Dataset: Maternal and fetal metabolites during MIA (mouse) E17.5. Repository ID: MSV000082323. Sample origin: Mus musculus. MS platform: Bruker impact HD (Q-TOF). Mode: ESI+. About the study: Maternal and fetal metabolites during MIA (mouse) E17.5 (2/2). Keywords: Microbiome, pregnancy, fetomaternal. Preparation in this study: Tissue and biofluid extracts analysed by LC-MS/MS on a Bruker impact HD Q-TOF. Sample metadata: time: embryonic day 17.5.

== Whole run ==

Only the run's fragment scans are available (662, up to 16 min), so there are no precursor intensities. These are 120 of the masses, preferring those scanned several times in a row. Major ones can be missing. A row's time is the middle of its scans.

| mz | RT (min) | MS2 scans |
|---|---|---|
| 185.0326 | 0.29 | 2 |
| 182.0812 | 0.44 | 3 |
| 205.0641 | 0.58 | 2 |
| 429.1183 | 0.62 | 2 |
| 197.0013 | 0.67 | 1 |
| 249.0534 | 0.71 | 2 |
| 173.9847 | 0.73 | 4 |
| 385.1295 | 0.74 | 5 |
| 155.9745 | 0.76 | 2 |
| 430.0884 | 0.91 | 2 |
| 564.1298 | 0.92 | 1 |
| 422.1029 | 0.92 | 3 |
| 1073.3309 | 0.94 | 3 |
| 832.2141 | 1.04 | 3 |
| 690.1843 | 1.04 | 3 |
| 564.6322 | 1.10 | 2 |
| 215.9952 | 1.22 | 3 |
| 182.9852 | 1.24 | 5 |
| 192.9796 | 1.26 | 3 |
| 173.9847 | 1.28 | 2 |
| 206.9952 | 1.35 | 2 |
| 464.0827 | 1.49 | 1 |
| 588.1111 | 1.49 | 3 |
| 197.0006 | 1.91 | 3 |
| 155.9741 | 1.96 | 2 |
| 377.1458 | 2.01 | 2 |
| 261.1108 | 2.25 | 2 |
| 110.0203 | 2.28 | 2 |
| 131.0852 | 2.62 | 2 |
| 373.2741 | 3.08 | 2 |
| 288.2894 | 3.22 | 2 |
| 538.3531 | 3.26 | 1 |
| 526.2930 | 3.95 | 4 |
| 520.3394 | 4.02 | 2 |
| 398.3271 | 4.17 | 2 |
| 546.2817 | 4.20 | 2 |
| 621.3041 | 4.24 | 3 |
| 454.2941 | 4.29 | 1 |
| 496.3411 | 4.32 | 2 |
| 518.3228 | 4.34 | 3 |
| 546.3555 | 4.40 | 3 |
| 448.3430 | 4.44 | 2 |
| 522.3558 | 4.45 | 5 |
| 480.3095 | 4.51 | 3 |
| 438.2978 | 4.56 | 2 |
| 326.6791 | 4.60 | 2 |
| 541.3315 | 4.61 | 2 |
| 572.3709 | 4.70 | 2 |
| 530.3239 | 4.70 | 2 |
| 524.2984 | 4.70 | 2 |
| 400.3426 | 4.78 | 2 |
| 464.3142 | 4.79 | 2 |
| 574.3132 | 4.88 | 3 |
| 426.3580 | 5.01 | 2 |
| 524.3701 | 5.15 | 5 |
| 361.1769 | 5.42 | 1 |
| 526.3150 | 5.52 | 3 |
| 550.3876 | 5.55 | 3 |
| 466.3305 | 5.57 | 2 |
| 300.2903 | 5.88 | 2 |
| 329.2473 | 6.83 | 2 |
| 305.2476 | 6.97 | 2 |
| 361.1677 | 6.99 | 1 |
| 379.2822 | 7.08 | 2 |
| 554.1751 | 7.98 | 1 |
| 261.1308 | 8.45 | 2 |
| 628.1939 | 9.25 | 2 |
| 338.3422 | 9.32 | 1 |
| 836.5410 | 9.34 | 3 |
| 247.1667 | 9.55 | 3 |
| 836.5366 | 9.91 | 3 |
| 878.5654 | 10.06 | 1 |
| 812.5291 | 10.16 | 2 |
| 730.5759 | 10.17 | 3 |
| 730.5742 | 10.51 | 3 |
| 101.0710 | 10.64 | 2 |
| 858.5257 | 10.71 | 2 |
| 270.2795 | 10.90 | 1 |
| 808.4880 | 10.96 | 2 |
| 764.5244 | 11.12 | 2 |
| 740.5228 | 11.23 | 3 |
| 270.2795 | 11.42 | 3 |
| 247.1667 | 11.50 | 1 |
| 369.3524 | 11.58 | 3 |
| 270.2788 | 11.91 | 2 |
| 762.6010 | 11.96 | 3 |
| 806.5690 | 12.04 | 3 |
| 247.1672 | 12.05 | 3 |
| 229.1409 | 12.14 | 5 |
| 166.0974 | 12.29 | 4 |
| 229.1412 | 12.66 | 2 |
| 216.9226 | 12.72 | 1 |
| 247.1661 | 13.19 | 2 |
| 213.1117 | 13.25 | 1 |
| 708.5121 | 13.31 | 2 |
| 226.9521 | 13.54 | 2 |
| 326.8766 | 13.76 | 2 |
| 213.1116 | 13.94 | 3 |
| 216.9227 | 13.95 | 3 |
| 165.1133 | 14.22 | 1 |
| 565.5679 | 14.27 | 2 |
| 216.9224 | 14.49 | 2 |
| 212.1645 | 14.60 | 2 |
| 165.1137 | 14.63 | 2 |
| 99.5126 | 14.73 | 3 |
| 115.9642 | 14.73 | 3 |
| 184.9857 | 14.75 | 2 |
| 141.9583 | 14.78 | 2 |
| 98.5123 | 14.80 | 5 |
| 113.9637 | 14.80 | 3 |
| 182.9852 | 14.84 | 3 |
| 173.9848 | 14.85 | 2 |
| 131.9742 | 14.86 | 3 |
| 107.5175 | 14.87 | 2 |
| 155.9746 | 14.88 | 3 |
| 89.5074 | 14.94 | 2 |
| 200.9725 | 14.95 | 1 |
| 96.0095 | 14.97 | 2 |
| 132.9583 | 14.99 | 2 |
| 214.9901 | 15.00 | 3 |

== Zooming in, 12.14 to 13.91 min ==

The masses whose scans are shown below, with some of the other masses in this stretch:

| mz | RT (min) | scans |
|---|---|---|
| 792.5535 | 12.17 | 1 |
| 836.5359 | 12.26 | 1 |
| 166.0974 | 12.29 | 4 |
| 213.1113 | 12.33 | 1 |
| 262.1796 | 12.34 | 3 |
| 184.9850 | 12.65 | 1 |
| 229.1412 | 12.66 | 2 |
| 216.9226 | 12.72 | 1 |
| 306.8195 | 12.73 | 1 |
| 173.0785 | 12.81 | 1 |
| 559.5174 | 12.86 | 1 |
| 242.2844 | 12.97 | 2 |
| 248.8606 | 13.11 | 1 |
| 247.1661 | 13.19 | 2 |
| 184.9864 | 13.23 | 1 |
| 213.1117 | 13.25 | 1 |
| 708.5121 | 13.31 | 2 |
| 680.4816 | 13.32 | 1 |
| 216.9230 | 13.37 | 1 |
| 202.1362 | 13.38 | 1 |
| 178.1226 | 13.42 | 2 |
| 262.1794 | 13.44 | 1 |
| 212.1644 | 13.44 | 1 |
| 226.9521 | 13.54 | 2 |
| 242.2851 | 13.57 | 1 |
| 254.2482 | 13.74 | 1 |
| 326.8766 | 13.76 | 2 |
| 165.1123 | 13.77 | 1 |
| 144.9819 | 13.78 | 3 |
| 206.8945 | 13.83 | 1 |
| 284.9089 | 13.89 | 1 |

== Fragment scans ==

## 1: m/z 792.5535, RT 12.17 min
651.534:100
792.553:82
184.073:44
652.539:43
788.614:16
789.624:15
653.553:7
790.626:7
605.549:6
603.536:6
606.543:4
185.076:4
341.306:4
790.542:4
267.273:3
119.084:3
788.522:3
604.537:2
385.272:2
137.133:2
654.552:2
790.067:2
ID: Composition C45H79NO8P+; not identified further. Class: Glycerophospholipids.
Fragment ions: 184.073 C5H15NO4P+; 603.536 C39H71O4+ loss of C6H8NO4P; 605.549 C39H73O4+ loss of C6H6NO4P; 606.543 C38H72NO4+ loss of C7H7O4P; 651.534 C43H71O4+ loss of C2H8NO4P; 653.553 C43H73O4+ loss of C2H6NO4P; 792.553 C45H79NO8P+ precursor

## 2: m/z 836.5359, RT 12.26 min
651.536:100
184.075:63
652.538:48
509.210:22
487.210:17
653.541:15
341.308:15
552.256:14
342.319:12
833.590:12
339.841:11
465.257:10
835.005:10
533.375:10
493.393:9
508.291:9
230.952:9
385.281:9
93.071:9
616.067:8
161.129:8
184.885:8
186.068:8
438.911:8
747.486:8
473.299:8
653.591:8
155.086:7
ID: Likely the lipid PS 40:6 (C46H78NO10P, [M+H]+). A better scan would help confirm this.
Fragment ions: 93.071 C7H9+; 155.086 C12H11+; 184.075 C12H10NO+; 230.952 C3H4O10P+; 487.210 C23H36O9P+; 533.375 C32H54O4P+; 653.591 C44H77O3+ loss of C2H2NO7P

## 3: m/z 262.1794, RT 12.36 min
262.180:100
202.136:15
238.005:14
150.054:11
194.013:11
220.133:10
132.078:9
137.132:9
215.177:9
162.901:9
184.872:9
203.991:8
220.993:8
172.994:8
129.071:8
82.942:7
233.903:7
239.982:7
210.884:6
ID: Ion formula probably C16H24NO2+. A better scan would help confirm this.

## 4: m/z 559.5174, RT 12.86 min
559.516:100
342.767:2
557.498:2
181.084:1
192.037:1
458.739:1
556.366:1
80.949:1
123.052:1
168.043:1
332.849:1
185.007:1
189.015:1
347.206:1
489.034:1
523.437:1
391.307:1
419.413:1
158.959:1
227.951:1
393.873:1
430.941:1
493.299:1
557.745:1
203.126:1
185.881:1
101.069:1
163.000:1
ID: Composition C34H68N2NaO2+; not identified further. Another ion of the same compound would help confirm this.

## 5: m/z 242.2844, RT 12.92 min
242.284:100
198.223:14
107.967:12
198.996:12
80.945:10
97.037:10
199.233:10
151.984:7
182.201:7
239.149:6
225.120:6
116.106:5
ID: Composition C16H36N+; not identified further.

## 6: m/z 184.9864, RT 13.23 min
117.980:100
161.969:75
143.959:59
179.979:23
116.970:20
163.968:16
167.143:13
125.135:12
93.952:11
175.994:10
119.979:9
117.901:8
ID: Reads as inorganic or metal-containing ion.

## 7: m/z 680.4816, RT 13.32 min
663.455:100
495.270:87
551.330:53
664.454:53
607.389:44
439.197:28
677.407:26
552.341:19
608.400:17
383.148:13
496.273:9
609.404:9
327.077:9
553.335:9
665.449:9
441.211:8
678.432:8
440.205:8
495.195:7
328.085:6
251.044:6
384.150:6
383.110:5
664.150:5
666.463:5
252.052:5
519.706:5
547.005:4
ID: Ion formula probably C42H67NO4P+.
Fragment ions: 327.077 C18H16O4P+; 495.270 C30H40O4P+ loss of C12H27N; 551.330 C34H48O4P+ loss of C8H19N; 607.389 C38H56O4P+ loss of C4H11N; 609.404 C38H58O4P+ loss of C4H9N; 663.455 C42H64O4P+ loss of NH3; 664.454 C41H63NO4P+ loss of CH4; 666.463 C41H65NO4P+ loss of CH2

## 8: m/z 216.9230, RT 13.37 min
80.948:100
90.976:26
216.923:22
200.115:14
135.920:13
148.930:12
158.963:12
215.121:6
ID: Reads as inorganic or metal-containing ion.

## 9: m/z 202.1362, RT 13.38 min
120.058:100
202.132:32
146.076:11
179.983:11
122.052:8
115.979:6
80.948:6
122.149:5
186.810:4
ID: Ion formula probably C11H21ClN+.
Fragment ions: 120.058 C5H11ClN+ loss of C6H10
Structure candidates for C11H20ClN [M+H]+, most likely first: 2-(chloromethyl)-1-cyclohexylpyrrolidine, ClCC1CCCN1C1CCCCC1 13%; none of these 87%

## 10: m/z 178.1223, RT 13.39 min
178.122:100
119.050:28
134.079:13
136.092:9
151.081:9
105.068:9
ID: Composition C11H16NO+; not identified further.

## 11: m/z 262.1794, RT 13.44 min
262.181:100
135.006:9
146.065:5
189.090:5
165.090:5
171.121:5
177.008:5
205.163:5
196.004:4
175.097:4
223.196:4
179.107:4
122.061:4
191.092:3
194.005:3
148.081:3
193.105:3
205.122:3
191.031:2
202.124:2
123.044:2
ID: Ion formula probably C16H24NO2+. A better scan would help confirm this.

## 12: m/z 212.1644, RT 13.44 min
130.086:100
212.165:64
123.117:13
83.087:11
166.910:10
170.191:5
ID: C12H22NO2+; most likely C12H21NO2 as [M+H]+. No structure assigned.
Fragment ions: 83.087 C6H11+ loss of C6H11NO2; 123.117 C9H15+ loss of C3H7NO2; 130.086 C6H12NO2+ loss of C6H10; 212.165 C12H22NO2+ precursor
Structure candidates for C12H21NO2 [M+H]+, most likely first: 1-cyclohexylpiperidine-4-carboxylic acid, O=C(O)C1CCN(C2CCCCC2)CC1 7%; N,N-bis(oxiran-2-ylmethyl)cyclohexanamine, C1CCC(N(CC2CO2)CC2CO2)CC1 4%; none of these 89%

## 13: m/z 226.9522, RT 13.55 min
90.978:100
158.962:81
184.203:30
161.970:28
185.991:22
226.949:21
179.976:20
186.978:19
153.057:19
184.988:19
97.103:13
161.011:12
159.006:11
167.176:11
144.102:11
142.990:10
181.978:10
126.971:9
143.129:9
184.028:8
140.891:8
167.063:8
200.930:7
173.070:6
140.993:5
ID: Reads as salt cluster ion. A better scan would help confirm this.

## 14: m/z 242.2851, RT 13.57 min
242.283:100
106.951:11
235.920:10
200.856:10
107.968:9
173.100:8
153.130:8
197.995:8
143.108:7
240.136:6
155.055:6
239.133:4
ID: Ion formula probably C16H36N+.

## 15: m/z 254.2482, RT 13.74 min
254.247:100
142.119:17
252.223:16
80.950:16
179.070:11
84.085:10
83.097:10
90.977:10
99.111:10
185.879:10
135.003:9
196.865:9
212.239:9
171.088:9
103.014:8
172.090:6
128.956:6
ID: Ion formula probably C16H32NO+. A better scan would help confirm this.

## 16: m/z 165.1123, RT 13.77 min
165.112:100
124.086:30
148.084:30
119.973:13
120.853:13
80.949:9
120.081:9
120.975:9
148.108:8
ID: Ion formula probably C8H13N4+. A better scan would help confirm this.

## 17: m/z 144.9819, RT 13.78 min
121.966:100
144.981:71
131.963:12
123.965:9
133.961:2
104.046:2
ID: Reads as inorganic or metal-containing ion.

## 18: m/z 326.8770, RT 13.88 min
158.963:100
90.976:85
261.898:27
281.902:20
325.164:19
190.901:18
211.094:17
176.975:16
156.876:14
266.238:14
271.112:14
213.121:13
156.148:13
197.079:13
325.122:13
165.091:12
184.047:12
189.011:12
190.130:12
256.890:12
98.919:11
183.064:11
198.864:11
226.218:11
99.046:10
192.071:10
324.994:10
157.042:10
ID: Reads as inorganic or metal-containing ion. A better scan would help confirm this.

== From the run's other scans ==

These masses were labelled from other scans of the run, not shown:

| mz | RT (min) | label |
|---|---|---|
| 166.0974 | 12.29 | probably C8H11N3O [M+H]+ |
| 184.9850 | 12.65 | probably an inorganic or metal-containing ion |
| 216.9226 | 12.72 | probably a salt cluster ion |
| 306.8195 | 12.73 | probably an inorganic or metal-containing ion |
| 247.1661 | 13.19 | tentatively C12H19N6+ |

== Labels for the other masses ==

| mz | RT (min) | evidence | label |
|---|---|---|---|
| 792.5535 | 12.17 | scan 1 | C45H79NO8P+ |
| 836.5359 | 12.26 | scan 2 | likely PS 40:6, C46H78NO10P [M+H]+ |
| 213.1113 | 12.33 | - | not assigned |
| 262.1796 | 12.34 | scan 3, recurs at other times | tentatively C16H24NO2+ (perhaps background, or a peak's tail) |
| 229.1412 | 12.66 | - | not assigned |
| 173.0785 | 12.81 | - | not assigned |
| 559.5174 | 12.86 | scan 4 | probably C34H68N2NaO2+ |
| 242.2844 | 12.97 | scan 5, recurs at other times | probably C16H36N+ (perhaps background, or a peak's tail) |
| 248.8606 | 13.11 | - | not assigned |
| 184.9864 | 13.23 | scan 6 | probably an inorganic or metal-containing ion |
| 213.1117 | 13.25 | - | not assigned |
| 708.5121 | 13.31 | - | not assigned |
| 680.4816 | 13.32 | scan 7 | tentatively C42H67NO4P+ |
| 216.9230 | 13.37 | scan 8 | probably an inorganic or metal-containing ion |
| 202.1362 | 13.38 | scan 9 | tentatively C11H21ClN+ |
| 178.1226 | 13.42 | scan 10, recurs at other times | probably C11H16NO+ (perhaps background, or a peak's tail) |
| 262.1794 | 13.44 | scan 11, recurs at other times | tentatively C16H24NO2+ (perhaps background, or a peak's tail) |
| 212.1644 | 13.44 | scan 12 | probably C12H21NO2 [M+H]+ |
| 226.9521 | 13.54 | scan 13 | probably a salt cluster ion |
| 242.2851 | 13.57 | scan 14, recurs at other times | tentatively C16H36N+ (perhaps background, or a peak's tail) |
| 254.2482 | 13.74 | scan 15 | tentatively C16H32NO+ |
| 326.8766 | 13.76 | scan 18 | probably an inorganic or metal-containing ion |
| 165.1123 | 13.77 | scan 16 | tentatively C8H13N4+ |
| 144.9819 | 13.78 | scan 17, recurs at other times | probably an inorganic or metal-containing ion (perhaps background, or a peak's tail) |
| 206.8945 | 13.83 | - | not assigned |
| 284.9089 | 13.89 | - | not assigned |